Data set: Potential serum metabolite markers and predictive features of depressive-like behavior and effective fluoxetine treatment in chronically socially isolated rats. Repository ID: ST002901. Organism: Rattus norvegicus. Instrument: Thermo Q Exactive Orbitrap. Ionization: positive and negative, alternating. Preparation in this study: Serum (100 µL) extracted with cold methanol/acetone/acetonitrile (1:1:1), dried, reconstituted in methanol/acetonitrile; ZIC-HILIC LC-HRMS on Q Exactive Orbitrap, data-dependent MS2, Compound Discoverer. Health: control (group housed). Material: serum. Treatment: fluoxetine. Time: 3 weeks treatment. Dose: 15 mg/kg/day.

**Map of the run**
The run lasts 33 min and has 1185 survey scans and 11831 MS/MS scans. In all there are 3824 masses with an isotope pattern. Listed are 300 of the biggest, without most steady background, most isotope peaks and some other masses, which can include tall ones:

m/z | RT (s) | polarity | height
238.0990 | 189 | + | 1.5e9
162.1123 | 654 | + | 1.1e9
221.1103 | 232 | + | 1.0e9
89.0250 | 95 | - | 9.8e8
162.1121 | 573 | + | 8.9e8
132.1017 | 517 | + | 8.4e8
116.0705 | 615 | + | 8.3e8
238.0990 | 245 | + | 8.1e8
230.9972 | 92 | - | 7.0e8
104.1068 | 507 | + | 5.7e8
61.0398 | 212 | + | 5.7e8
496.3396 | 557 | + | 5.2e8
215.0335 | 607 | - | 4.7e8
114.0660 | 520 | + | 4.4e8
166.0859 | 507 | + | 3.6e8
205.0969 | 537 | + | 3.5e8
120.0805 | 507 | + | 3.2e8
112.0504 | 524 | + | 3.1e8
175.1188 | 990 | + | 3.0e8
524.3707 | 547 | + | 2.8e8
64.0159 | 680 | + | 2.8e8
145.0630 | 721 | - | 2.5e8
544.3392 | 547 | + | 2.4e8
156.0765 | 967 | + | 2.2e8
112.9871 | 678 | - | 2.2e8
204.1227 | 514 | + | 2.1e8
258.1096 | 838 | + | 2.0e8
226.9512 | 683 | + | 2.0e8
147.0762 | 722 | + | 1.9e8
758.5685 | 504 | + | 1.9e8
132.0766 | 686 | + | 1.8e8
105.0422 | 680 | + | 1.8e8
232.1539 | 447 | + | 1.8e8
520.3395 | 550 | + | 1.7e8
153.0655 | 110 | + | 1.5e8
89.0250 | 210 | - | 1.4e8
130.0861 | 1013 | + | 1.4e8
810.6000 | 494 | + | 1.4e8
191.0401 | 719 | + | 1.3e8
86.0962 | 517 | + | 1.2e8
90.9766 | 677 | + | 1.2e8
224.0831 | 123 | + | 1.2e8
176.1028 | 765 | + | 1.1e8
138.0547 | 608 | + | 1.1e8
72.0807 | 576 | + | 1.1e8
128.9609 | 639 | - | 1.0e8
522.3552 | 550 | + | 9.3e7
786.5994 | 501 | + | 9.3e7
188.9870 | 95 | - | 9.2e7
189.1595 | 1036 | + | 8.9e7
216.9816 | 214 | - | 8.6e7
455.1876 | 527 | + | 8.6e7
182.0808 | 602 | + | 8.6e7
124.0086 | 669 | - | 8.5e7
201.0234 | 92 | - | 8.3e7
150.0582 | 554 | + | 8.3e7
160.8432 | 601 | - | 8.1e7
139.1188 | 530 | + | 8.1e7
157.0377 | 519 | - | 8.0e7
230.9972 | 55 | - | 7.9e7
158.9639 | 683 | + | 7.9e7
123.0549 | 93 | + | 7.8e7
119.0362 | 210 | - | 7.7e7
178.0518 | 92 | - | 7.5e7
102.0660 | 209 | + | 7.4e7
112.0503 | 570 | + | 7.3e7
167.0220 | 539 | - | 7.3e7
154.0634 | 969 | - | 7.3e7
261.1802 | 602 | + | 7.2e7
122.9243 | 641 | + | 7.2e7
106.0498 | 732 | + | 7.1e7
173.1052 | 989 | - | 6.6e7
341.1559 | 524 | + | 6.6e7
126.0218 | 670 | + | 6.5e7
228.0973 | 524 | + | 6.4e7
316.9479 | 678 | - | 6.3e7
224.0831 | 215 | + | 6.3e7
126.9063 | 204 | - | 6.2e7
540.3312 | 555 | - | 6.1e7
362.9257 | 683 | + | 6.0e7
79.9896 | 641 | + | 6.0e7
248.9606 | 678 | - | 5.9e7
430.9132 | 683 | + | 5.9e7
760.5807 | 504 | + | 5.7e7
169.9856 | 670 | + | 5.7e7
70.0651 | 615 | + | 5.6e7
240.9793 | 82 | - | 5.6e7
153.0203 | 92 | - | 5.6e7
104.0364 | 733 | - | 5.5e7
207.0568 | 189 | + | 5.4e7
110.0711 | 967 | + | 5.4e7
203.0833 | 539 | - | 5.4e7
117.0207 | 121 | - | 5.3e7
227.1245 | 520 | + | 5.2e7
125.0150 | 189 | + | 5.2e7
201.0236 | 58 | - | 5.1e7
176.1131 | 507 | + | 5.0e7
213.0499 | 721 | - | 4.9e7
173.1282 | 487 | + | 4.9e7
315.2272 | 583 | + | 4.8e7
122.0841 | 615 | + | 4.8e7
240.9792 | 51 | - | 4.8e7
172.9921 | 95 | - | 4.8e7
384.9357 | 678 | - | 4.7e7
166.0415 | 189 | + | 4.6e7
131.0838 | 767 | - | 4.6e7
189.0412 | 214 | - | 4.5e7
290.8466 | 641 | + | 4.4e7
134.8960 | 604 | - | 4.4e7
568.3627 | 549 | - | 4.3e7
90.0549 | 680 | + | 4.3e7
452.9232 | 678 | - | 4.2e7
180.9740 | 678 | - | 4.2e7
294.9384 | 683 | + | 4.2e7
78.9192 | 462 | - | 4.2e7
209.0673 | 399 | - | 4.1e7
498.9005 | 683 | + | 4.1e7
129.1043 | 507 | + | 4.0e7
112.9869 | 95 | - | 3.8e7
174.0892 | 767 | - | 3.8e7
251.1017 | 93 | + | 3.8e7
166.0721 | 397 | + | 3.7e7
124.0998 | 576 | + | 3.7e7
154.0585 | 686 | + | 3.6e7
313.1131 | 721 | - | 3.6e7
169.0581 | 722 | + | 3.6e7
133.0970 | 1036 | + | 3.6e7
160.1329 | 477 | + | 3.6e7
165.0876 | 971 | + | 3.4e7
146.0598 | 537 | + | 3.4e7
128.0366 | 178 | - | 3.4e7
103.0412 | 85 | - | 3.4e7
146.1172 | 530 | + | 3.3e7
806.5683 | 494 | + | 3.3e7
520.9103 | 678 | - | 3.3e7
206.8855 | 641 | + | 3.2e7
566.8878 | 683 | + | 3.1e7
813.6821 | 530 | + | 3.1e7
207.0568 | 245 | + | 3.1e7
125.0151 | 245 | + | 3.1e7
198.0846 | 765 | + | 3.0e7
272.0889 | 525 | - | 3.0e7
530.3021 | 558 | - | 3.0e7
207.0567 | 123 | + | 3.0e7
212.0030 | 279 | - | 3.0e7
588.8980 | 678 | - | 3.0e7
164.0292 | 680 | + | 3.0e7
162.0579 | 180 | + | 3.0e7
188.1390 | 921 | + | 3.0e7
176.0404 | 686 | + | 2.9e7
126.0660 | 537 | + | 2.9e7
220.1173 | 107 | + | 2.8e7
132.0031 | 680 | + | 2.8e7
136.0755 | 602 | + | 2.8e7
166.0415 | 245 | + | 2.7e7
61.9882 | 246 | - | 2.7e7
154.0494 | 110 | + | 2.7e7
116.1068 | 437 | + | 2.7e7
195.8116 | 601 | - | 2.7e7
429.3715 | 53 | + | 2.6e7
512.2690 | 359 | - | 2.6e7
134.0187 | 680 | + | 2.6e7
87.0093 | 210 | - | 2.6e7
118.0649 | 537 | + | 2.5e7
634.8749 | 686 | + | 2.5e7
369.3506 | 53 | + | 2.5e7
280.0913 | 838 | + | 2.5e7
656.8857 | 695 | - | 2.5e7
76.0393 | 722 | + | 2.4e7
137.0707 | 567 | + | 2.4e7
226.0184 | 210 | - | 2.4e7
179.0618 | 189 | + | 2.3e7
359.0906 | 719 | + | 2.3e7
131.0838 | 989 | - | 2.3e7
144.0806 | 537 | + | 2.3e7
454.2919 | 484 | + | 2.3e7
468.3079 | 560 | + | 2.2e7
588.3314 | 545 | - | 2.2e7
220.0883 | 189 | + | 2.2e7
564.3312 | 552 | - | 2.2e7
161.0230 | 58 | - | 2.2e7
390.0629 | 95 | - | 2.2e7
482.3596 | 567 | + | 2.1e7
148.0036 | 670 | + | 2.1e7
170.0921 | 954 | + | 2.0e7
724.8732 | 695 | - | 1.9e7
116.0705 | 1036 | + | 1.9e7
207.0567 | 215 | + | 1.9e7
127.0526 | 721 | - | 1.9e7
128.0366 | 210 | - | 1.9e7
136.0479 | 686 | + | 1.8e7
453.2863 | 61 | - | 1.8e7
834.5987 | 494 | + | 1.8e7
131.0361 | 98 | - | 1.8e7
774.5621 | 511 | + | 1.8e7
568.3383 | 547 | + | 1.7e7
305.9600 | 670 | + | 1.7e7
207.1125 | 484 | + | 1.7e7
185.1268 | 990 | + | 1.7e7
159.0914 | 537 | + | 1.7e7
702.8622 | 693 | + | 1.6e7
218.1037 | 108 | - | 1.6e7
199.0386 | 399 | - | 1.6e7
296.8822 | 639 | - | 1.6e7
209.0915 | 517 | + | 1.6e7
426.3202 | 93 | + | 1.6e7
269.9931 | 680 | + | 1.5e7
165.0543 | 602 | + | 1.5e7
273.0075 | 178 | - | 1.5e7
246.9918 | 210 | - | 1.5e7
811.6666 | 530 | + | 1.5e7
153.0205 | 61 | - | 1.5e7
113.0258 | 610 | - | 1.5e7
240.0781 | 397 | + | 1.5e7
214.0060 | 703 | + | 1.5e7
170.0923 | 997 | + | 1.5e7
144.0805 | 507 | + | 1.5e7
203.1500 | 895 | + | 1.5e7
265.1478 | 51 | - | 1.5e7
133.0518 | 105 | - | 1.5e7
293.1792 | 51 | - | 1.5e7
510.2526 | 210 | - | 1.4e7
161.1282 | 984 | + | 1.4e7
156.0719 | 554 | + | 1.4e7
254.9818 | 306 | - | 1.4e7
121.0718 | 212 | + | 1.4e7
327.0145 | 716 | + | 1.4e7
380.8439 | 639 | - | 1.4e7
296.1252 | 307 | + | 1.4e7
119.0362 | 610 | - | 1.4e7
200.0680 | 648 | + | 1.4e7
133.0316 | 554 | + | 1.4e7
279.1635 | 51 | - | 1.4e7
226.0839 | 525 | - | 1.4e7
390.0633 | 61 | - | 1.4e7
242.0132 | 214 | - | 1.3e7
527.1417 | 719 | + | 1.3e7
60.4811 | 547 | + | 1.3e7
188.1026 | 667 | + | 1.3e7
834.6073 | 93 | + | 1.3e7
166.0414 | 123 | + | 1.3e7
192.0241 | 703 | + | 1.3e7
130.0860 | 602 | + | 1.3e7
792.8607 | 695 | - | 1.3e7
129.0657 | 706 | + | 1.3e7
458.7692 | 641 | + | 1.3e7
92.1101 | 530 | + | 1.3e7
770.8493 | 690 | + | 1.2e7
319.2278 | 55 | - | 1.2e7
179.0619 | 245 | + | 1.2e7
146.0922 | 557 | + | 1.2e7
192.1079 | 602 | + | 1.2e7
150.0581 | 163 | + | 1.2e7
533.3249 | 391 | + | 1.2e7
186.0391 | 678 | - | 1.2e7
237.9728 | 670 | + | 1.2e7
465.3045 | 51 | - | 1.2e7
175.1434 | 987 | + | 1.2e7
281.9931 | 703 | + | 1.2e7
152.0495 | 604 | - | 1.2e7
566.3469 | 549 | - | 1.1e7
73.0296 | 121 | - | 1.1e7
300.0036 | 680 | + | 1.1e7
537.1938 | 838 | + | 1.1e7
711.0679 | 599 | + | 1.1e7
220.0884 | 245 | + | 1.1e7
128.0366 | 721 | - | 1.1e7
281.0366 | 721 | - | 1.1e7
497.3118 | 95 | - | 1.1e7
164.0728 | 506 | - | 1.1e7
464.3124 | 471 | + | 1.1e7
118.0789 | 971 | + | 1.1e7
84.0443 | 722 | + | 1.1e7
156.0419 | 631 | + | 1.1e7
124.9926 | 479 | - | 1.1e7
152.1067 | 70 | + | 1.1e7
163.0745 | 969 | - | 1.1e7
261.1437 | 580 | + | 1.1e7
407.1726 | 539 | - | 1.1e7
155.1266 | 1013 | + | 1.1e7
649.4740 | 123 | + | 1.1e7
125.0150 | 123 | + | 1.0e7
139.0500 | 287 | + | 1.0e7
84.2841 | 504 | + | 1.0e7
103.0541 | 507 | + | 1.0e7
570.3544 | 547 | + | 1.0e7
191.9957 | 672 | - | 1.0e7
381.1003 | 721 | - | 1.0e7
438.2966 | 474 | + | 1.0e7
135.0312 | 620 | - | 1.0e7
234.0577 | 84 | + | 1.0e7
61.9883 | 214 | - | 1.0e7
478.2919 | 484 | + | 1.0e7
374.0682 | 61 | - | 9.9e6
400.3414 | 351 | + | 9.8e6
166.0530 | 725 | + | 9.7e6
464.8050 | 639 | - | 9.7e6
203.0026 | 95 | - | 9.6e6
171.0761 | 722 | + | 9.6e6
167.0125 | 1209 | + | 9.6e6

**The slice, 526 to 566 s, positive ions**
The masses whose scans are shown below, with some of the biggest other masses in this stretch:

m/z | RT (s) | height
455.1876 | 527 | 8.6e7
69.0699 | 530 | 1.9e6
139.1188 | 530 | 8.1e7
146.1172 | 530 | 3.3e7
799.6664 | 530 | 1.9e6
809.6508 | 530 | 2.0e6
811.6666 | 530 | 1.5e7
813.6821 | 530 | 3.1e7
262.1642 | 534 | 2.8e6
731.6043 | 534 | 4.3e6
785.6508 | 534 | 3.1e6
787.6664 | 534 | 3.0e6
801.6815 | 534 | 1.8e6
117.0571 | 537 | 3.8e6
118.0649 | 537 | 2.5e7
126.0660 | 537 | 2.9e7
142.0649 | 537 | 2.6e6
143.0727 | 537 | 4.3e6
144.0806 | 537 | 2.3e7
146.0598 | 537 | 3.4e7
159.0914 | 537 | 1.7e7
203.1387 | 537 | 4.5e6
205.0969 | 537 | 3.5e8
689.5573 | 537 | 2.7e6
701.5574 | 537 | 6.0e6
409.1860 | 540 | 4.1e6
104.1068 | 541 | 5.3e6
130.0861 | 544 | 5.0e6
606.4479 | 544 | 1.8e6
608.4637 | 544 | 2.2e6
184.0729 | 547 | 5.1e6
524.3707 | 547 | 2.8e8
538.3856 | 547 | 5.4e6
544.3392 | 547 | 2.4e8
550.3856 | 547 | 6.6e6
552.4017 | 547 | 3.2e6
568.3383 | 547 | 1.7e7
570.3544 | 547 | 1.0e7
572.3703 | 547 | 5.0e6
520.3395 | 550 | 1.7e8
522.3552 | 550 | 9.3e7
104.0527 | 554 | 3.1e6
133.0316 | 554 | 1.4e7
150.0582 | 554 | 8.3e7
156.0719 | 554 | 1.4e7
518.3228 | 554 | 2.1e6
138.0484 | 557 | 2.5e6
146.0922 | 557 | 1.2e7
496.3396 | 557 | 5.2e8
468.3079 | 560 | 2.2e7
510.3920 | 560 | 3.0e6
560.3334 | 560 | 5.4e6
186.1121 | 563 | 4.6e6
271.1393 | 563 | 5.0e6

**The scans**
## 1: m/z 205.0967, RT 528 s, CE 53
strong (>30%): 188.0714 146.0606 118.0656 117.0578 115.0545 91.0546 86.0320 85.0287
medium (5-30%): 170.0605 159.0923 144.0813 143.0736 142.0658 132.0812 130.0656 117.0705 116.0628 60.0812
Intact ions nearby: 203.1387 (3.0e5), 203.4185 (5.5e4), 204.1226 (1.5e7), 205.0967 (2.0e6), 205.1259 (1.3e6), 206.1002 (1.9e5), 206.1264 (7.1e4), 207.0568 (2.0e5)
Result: Level 3: C11H12N2O2 | [M+H]+ | Tryptophan or isomer | NC(Cc1c[nH]c2ccccc12)C(=O)O. Belongs to Organoheterocyclic compounds / Indoles and derivatives.
Annotated peaks:
91.0546 C7H7+ (loss of C4H6N2O2)
115.0545 C9H7+ (loss of C2H6N2O2)
117.0578 C8H7N+•
117.0705 C9H9+ (loss of C2H4N2O2)
118.0656 C8H8N+ (loss of C3H5NO2)
130.0656 C9H8N+ (loss of C2H5NO2)
132.0812 C9H10N+ (loss of C2H3NO2)
142.0658 C10H8N+ (loss of CH5NO2)
143.0736 C10H9N+•
144.0813 C10H10N+ (loss of CH3NO2)
146.0606 C9H8NO+ (loss of C2H5NO)
159.0923 C10H11N2+ (loss of CH2O2)
170.0605 C11H8NO+ (loss of H2O + NH3)
188.0714 C11H10NO2+ (loss of NH3)

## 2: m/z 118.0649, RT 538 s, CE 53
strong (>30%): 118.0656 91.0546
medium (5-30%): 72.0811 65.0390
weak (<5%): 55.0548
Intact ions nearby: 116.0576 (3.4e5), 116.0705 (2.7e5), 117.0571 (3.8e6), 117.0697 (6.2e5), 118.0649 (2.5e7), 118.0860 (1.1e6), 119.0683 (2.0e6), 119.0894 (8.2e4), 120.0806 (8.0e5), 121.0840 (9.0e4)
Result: Composition C8H8N+; not identified further. Confidence 1.00. Likely class: Indoles and derivatives.
Annotated peaks:
65.0390 C5H5+ (loss of C3H3N)
91.0546 C7H7+ (loss of HCN)
118.0656 C8H8N+ (precursor)

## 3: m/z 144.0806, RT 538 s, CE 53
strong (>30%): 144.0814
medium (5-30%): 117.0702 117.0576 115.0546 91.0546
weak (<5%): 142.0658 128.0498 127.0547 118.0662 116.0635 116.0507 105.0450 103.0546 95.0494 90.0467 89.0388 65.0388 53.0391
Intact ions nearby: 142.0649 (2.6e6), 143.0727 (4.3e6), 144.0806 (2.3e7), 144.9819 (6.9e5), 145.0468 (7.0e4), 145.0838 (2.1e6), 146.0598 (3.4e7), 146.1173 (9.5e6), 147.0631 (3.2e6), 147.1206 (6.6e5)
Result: Composition C10H10N+; not identified further. Confidence 1.00.
Annotated peaks:
53.0391 C4H5+ (loss of C6H5N)
65.0388 C5H5+ (loss of C5H5N)
89.0388 C7H5+ (loss of C3H5N)
91.0546 C7H7+ (loss of C3H3N)
103.0546 C8H7+ (loss of C2H3N)
115.0546 C9H7+ (loss of CH3N)
116.0507 C8H6N+ (loss of C2H4)
117.0576 C8H7N+•
117.0702 C9H9+ (loss of HCN)
118.0662 C8H8N+ (loss of C2H2)
127.0547 C10H7+ (loss of NH3)
128.0498 C9H6N+ (loss of CH4)
144.0814 C10H10N+ (precursor)

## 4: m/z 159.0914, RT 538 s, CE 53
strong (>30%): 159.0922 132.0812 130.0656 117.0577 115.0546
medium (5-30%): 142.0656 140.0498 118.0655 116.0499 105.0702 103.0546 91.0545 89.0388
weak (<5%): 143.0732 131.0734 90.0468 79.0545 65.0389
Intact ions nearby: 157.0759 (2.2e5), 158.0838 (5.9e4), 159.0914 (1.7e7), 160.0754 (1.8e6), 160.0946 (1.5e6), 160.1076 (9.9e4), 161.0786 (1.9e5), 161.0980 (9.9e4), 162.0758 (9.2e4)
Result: Ion C10H11N2+, likely [M+H]+ of C10H10N2; structure open. Confidence 0.94.
Ranked candidates for C10H10N2 [M+H]+:
1,2,3,4-tetrahydropyrrolo[2,3-b]indole, c1ccc2c3c([nH]c2c1)NCC3, p=0.39
3-(aziridin-2-yl)-1H-indole, c1ccc2c(C3CN3)c[nH]c2c1, p=0.10
2-(1H-indol-3-yl)ethanimine, N=CCc1c[nH]c2ccccc12, p=0.06
something else, p=0.45
Annotated peaks:
65.0389 C5H5+ (loss of C5H6N2)
89.0388 C7H5+ (loss of C3H6N2)
91.0545 C7H7+ (loss of C3H4N2)
103.0546 C8H7+ (loss of C2H4N2)
105.0702 C8H9+ (loss of C2H2N2)
115.0546 C9H7+ (loss of CH4N2)
116.0499 C8H6N+ (loss of C2H5N)
117.0577 C8H7N+•
118.0655 C8H8N+ (loss of C2H3N)
130.0656 C9H8N+ (loss of CH3N)
132.0812 C9H10N+ (loss of HCN)
142.0656 C10H8N+ (loss of NH3)
159.0922 C10H11N2+ (precursor)

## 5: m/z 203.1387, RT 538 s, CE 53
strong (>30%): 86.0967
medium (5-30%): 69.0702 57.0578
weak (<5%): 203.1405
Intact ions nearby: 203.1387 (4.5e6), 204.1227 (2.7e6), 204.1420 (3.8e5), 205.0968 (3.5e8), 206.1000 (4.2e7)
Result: Composition C9H19N2O3+; not identified further. Confidence 0.97. Likely class: Carboxylic acids and derivatives.
Ranked candidates for C9H18N2O3 [M+H]+:
Leu-ala, CC(C)CC(N)C(=O)NC(C)C(=O)O, p=0.49
Ala-Ile, CCC(C)C(NC(=O)C(C)N)C(=O)O, p=0.08
H-ile-ala-oh, CCC(C)C(N)C(=O)NC(C)C(=O)O, p=0.08
Ala-Leu, CC(C)CC(NC(=O)C(C)N)C(=O)O, p=0.04
something else, p=0.31
Annotated peaks:
69.0702 C5H9+ (loss of C4H10N2O3)
86.0967 C5H12N+ (loss of C4H7NO3)
203.1405 C9H19N2O3+ (precursor)

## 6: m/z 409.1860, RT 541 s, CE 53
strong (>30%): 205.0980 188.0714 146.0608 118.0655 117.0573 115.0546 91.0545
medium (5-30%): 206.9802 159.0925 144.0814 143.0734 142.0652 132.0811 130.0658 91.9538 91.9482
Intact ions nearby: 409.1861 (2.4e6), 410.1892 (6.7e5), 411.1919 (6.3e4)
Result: Composition C22H25N4O4+; not identified further. Confidence 0.94.
Annotated peaks:
91.0545 C7H7+
115.0546 C9H7+
117.0573 C8H7N+•
118.0655 C8H8N+
130.0658 C9H8N+
132.0811 C9H10N+
142.0652 C10H8N+
143.0734 C10H9N+•
144.0814 C10H10N+
146.0608 C9H8NO+
159.0925 C10H11N2+
188.0714 C11H10NO2+
205.0980 C11H13N2O2+

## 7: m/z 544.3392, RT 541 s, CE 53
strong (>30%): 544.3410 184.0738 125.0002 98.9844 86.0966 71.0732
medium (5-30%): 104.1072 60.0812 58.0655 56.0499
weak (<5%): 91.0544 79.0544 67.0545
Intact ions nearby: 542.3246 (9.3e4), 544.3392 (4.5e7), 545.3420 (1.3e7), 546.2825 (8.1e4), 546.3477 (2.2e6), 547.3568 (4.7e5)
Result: LPC 20:4, C28H50NO7P, [M+H]+; lysophosphatidylcholine by its class-specific fragments.
Annotated peaks:
56.0499 C3H6N+
58.0655 C3H8N+
60.0812 C3H10N+
86.0966 C5H12N+
98.9844 H4O4P+
104.1072 C5H14NO+
125.0002 C2H6O4P+
184.0738 C5H15NO4P+
544.3410 C28H51NO7P+ (precursor)

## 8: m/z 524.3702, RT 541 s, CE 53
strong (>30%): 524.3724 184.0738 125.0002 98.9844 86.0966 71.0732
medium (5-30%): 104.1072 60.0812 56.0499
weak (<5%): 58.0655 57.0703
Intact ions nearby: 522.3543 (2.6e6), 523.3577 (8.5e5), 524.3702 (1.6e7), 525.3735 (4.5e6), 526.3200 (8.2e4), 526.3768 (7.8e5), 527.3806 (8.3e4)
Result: Fragments are those of a lysophosphatidylcholine. Mass fits LPC 18:0, C26H54NO7P, as [M+H]+. The spectrum gives chain length, not branching or attachment site.
Annotated peaks:
56.0499 C3H6N+
58.0655 C3H8N+
60.0812 C3H10N+
86.0966 C5H12N+
98.9844 H4O4P+
104.1072 C5H14NO+
125.0002 C2H6O4P+
184.0738 C5H15NO4P+
524.3724 C26H55NO7P+ (precursor)

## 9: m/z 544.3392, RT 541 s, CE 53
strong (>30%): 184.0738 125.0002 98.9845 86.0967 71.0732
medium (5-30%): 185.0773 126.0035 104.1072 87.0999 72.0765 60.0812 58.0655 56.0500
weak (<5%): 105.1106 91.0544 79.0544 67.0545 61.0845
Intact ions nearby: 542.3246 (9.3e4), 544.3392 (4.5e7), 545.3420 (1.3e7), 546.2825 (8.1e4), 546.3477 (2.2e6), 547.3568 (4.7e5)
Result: LPC 20:4, C28H50NO7P, [M+H]+; lysophosphatidylcholine by its class-specific fragments. Double-bond position and branching are not determined.
Annotated peaks:
56.0500 C3H6N+
58.0655 C3H8N+
60.0812 C3H10N+
86.0967 C5H12N+
98.9845 H4O4P+
104.1072 C5H14NO+
125.0002 C2H6O4P+
184.0738 C5H15NO4P+

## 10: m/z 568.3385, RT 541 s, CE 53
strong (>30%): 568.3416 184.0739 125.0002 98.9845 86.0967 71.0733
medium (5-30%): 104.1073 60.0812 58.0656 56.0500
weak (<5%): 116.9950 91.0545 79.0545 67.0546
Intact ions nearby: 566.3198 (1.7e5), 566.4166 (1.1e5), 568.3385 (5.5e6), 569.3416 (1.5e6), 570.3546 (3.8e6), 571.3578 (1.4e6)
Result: Lipid: LPC 22:6 (C30H50NO7P, [M+H]+). The chain is known only by its carbons and double bonds.
Annotated peaks:
56.0500 C3H6N+
58.0656 C3H8N+
60.0812 C3H10N+
86.0967 C5H12N+
98.9845 H4O4P+
104.1073 C5H14NO+
125.0002 C2H6O4P+
184.0739 C5H15NO4P+
568.3416 C30H51NO7P+ (precursor)

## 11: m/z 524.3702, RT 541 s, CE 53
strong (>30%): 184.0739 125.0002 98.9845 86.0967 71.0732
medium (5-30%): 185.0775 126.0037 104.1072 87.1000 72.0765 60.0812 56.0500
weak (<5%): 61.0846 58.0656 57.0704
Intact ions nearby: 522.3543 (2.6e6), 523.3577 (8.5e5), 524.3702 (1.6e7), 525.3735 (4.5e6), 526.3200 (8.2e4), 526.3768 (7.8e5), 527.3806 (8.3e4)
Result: [M+H]+ of LPC 18:0, C26H54NO7P (rule-based lipid annotation).
Annotated peaks:
56.0500 C3H6N+
58.0656 C3H8N+
60.0812 C3H10N+
86.0967 C5H12N+
98.9845 H4O4P+
104.1072 C5H14NO+
125.0002 C2H6O4P+
184.0739 C5H15NO4P+

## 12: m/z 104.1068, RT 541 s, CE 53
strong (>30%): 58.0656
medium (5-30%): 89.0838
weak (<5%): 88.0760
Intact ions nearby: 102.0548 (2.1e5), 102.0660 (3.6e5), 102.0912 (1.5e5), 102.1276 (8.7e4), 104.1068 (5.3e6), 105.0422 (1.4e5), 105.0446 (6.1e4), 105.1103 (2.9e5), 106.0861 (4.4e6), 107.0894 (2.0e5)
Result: Composition C5H14NO+; not identified further. May be an in-source fragment. Confidence 0.97.
Annotated peaks:
58.0656 C3H8N+ (loss of C2H6O)
88.0760 C4H10NO+ (loss of CH4)

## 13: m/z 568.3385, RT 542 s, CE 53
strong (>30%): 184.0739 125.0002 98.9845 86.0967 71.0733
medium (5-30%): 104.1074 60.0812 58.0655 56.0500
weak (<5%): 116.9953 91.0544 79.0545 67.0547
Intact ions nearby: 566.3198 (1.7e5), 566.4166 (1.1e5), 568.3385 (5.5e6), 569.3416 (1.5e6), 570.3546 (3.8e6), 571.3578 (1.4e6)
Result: Lipid: LPC 22:6 (C30H50NO7P, [M+H]+). The chain is known only by its carbons and double bonds.
Annotated peaks:
56.0500 C3H6N+
58.0655 C3H8N+
60.0812 C3H10N+
86.0967 C5H12N+
98.9845 H4O4P+
104.1074 C5H14NO+
125.0002 C2H6O4P+
184.0739 C5H15NO4P+

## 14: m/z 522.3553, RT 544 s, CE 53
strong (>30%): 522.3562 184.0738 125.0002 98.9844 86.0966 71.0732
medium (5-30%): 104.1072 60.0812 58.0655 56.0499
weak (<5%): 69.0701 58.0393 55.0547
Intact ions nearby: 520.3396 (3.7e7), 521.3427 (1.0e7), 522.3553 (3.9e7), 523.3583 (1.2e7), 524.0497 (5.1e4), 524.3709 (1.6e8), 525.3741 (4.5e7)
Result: lysophosphatidylcholine; LPC 18:1; C26H52NO7P; [M+H]+.
Annotated peaks:
56.0499 C3H6N+
58.0655 C3H8N+
60.0812 C3H10N+
86.0966 C5H12N+
98.9844 H4O4P+
104.1072 C5H14NO+
125.0002 C2H6O4P+
184.0738 C5H15NO4P+
522.3562 C26H53NO7P+ (precursor)

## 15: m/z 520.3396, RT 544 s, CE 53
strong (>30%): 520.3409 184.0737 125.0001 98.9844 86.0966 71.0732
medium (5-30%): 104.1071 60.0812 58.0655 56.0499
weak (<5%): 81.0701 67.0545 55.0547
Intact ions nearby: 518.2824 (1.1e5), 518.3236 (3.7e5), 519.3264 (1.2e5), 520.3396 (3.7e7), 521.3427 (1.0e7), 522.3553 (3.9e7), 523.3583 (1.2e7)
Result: lysophosphatidylcholine; LPC 18:2; C26H50NO7P; [M+H]+. The chain is known only by its carbons and double bonds.
Annotated peaks:
56.0499 C3H6N+
58.0655 C3H8N+
60.0812 C3H10N+
67.0545 C5H7+
86.0966 C5H12N+
98.9844 H4O4P+
104.1071 C5H14NO+
125.0001 C2H6O4P+
184.0737 C5H15NO4P+
520.3409 C26H51NO7P+ (precursor)

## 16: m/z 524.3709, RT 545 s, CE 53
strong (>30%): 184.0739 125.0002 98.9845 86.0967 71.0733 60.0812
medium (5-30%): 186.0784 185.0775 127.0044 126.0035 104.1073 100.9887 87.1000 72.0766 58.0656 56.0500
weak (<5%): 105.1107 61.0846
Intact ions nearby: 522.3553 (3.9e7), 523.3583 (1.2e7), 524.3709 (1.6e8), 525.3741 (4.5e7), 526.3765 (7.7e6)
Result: [M+H]+ of LPC 18:0, C26H54NO7P (rule-based lipid annotation). The spectrum gives chain length, not branching or attachment site.
Annotated peaks:
56.0500 C3H6N+
58.0656 C3H8N+
60.0812 C3H10N+
86.0967 C5H12N+
98.9845 H4O4P+
104.1073 C5H14NO+
125.0002 C2H6O4P+
184.0739 C5H15NO4P+

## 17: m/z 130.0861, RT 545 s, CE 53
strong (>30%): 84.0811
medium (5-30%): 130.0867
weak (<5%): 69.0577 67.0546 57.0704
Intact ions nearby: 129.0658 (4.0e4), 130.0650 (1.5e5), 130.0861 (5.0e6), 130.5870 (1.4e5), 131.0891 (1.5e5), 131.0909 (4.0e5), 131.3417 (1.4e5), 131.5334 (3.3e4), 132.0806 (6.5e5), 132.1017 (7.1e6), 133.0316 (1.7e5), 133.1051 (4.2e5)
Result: Ion C6H12NO2+, likely [M+H]+ of C6H11NO2; structure open. Confidence 0.96. Likely class: Carboxylic acids and derivatives.
Ranked candidates for C6H11NO2 [M+H]+:
Pipecolic acid, O=C(O)C1CCCCN1, p=0.18
cycloleucine, NC1(C(=O)O)CCCC1, p=0.04
N-Methyl-L-proline, CN1CCCC1C(=O)O, p=0.04
something else, p=0.74
Annotated peaks:
67.0546 C5H7+ (loss of CH5NO2)
84.0811 C5H10N+ (loss of CH2O2)
130.0867 C6H12NO2+ (precursor)

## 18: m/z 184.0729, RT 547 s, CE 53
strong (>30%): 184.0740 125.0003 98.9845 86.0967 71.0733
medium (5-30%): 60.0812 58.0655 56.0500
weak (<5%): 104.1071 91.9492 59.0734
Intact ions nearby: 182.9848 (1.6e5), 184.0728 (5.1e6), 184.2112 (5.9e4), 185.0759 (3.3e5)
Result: Composition C5H15NO4P+; not identified further. May be an in-source fragment. Confidence 1.00.
Annotated peaks:
56.0500 C3H6N+
58.0655 C3H8N+ (loss of C2H7O4P)
60.0812 C3H10N+ (loss of C2H5O4P)
86.0967 C5H12N+ (loss of H3PO4)
98.9845 H4O4P+ (loss of C5H11N)
125.0003 C2H6O4P+ (loss of C3H9N)
184.0740 C5H15NO4P+ (precursor)

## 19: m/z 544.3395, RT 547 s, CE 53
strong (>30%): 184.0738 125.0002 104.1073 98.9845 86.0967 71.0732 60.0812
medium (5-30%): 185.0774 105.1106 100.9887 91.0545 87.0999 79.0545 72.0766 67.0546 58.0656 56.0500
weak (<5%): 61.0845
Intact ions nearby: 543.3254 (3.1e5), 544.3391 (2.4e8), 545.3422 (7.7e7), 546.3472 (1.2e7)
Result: Appears at about the same time as scan 14, and together they fit one molecule, C26H52NO7P, as [M+H]+ there and [M+Na]+ here. From this scan alone: [M+H]+ of LPC 20:4, C28H50NO7P (rule-based lipid annotation).
Annotated peaks:
56.0500 C3H6N+
58.0656 C3H8N+
60.0812 C3H10N+
67.0546 C5H7+
79.0545 C6H7+
86.0967 C5H12N+
91.0545 C7H7+
98.9845 H4O4P+
104.1073 C5H14NO+
125.0002 C2H6O4P+
184.0738 C5H15NO4P+

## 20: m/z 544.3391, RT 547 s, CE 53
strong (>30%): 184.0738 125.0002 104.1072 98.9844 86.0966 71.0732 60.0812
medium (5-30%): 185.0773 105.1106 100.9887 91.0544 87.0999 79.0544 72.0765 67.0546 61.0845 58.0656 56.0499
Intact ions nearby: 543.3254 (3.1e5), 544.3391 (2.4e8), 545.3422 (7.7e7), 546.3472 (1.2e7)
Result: Appears at about the same time as scan 14, and together they fit one molecule, C26H52NO7P, as [M+H]+ there and [M+Na]+ here. Going by this scan only: Lipid: LPC 20:4 (C28H50NO7P, [M+H]+).
Annotated peaks:
56.0499 C3H6N+
58.0656 C3H8N+
60.0812 C3H10N+
67.0546 C5H7+
79.0544 C6H7+
86.0966 C5H12N+
91.0544 C7H7+
98.9844 H4O4P+
104.1072 C5H14NO+
125.0002 C2H6O4P+
184.0738 C5H15NO4P+

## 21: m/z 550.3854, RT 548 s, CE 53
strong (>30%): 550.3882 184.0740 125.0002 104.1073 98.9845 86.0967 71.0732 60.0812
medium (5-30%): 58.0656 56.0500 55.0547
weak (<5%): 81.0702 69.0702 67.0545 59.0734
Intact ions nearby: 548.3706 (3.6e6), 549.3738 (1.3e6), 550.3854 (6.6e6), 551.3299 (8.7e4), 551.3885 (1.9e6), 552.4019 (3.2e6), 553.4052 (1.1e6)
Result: Level 3: LPC 20:1 | C28H56NO7P | [M+H]+.
Annotated peaks:
55.0547 C4H7+
56.0500 C3H6N+
58.0656 C3H8N+
60.0812 C3H10N+
86.0967 C5H12N+
98.9845 H4O4P+
104.1073 C5H14NO+
125.0002 C2H6O4P+
184.0740 C5H15NO4P+
550.3882 C28H57NO7P+ (precursor)

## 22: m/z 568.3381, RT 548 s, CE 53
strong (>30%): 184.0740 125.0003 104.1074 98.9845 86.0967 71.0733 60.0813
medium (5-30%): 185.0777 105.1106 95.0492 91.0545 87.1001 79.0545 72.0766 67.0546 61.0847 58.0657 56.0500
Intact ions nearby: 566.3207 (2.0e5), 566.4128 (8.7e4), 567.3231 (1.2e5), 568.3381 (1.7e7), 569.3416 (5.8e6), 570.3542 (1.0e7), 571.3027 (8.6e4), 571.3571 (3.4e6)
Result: Level 3: LPC 22:6 | C30H50NO7P | [M+H]+.
Annotated peaks:
56.0500 C3H6N+
58.0657 C3H8N+
60.0813 C3H10N+
67.0546 C5H7+
79.0545 C6H7+
86.0967 C5H12N+
91.0545 C7H7+
95.0492 C6H7O+
98.9845 H4O4P+
104.1074 C5H14NO+
125.0003 C2H6O4P+
184.0740 C5H15NO4P+

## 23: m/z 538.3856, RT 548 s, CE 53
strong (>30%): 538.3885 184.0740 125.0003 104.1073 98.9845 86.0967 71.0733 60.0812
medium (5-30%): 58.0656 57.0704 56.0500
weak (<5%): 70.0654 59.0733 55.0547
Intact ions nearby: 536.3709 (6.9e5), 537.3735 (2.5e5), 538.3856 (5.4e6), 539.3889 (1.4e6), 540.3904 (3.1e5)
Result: LPC 19:0, C27H56NO7P, [M+H]+; lysophosphatidylcholine by its class-specific fragments. Branching and the place of the chain on the backbone are not determined.
Annotated peaks:
56.0500 C3H6N+
57.0704 C4H9+
58.0656 C3H8N+
60.0812 C3H10N+
86.0967 C5H12N+
98.9845 H4O4P+
104.1073 C5H14NO+
125.0003 C2H6O4P+
184.0740 C5H15NO4P+
538.3885 C27H57NO7P+ (precursor)

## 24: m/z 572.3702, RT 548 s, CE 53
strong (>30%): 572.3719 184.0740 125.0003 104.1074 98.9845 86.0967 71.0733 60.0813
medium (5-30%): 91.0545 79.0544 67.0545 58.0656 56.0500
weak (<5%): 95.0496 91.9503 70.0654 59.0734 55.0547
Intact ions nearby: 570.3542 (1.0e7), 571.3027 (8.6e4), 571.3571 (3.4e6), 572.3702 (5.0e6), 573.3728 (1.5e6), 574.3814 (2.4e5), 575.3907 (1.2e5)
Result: [M+Na]+ of LPC 20:1, C28H56NO7P. This ion alone may not settle the call. Confidence 0.91.
Annotated peaks:
56.0500 C3H6N+
58.0656 C3H8N+
60.0813 C3H10N+
67.0545 C5H7+
79.0544 C6H7+
86.0967 C5H12N+
91.0545 C7H7+
95.0496 C6H7O+
104.1074 C5H14NO+
572.3719 C28H56NNaO7P+ (precursor)

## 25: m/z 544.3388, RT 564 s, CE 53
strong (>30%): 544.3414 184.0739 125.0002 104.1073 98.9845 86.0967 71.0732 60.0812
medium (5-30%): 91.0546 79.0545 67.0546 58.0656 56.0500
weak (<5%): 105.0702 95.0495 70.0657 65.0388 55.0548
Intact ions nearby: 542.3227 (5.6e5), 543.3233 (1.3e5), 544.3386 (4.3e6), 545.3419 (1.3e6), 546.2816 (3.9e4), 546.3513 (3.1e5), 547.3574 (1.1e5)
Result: This mass peaks at the same time as that of scan 14, and the two masses fit one molecule, C26H52NO7P, as [M+H]+ there and [M+Na]+ here. Without that clue: Composition C28H51NO7P+; not identified further. Confidence 0.99. Likely class: Glycerophospholipids.
Annotated peaks:
56.0500 C3H6N+
58.0656 C3H8N+
60.0812 C3H10N+
67.0546 C5H7+
79.0545 C6H7+
86.0967 C5H12N+
91.0546 C7H7+
98.9845 H4O4P+
104.1073 C5H14NO+
125.0002 C2H6O4P+
184.0739 C5H15NO4P+
544.3414 C28H51NO7P+ (precursor)

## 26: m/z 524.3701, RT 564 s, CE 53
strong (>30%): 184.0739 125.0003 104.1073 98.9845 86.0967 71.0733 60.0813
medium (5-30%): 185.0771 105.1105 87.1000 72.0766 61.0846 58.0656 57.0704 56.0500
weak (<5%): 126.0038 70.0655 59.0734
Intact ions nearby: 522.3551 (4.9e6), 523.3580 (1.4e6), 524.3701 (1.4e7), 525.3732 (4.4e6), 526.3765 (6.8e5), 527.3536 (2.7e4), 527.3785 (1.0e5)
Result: Level 3: LPC 18:0 | C26H54NO7P | [M+H]+.
Annotated peaks:
56.0500 C3H6N+
57.0704 C4H9+
58.0656 C3H8N+
60.0813 C3H10N+
86.0967 C5H12N+
98.9845 H4O4P+
104.1073 C5H14NO+
125.0003 C2H6O4P+
184.0739 C5H15NO4P+

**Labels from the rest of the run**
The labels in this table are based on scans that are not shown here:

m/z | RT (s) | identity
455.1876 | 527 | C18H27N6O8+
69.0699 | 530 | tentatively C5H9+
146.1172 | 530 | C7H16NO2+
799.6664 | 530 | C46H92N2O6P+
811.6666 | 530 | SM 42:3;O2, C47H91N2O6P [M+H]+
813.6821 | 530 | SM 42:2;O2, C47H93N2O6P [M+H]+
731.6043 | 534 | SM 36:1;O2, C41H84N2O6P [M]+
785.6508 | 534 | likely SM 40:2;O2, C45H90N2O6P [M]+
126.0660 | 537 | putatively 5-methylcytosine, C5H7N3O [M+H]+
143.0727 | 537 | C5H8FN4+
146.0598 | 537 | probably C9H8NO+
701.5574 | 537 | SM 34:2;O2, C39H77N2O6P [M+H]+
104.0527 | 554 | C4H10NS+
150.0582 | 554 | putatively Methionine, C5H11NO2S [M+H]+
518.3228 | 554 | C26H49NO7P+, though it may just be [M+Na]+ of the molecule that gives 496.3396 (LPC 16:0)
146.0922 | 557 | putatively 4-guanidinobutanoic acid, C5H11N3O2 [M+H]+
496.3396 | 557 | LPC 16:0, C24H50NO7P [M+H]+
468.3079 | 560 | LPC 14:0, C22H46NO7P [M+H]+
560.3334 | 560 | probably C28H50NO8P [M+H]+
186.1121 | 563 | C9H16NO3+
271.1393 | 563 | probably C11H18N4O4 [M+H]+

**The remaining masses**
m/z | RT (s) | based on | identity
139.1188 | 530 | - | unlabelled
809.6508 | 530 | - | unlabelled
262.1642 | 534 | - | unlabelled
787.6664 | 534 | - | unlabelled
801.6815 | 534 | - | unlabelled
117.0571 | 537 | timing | probably an in-source fragment of the molecule that gives 159.0914 (C10H10N2)
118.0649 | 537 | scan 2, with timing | C8H8N+, probably an in-source fragment of the molecule that gives 159.0914 (C10H10N2)
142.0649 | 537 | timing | probably [M+H-NH3]+ of the molecule that gives 159.0914 (C10H10N2)
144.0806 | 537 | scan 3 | C10H10N+
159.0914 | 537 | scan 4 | probably C10H10N2 [M+H]+
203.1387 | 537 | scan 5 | C9H19N2O3+
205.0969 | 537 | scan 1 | tentatively Tryptophan or an isomer, C11H12N2O2 [M+H]+
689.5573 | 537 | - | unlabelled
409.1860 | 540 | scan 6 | C22H25N4O4+
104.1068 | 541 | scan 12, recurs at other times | C5H14NO+ (perhaps background, or a peak's tail)
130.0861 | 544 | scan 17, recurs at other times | probably C6H11NO2 [M+H]+ (perhaps background, or a peak's tail)
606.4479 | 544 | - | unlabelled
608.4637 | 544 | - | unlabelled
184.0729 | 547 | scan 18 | C5H15NO4P+
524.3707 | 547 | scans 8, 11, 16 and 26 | LPC 18:0, C26H54NO7P [M+H]+
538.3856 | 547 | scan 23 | LPC 19:0, C27H56NO7P [M+H]+
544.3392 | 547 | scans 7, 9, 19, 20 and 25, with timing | LPC 20:4, C28H50NO7P [M+H]+, though it may just be [M+Na]+ of the molecule that gives 522.3552 (LPC 18:1)
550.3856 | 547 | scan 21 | LPC 20:1, C28H56NO7P [M+H]+
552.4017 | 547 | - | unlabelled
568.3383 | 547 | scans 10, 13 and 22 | LPC 22:6, C30H50NO7P [M+H]+
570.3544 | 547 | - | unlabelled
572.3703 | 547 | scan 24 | likely LPC 20:1, C28H56NO7P [M+Na]+
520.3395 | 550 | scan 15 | LPC 18:2, C26H50NO7P [M+H]+
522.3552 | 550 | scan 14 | LPC 18:1, C26H52NO7P [M+H]+
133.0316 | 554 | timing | probably [M+H-NH3]+ of the molecule that gives 150.0582 (putatively Methionine)
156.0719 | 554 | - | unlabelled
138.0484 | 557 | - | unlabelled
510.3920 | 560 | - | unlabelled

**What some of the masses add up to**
- At 537 s, 4 masses probably come from one molecule, C10H10N2: 159.0914 [M+H]+, 142.0649 [M+H-NH3]+, 117.0571 fragment and 118.0649 fragment.
- At 554 s, 2 masses probably come from one molecule, putatively Methionine (C5H11NO2S): 150.0582 [M+H]+ and 133.0316 [M+H-NH3]+.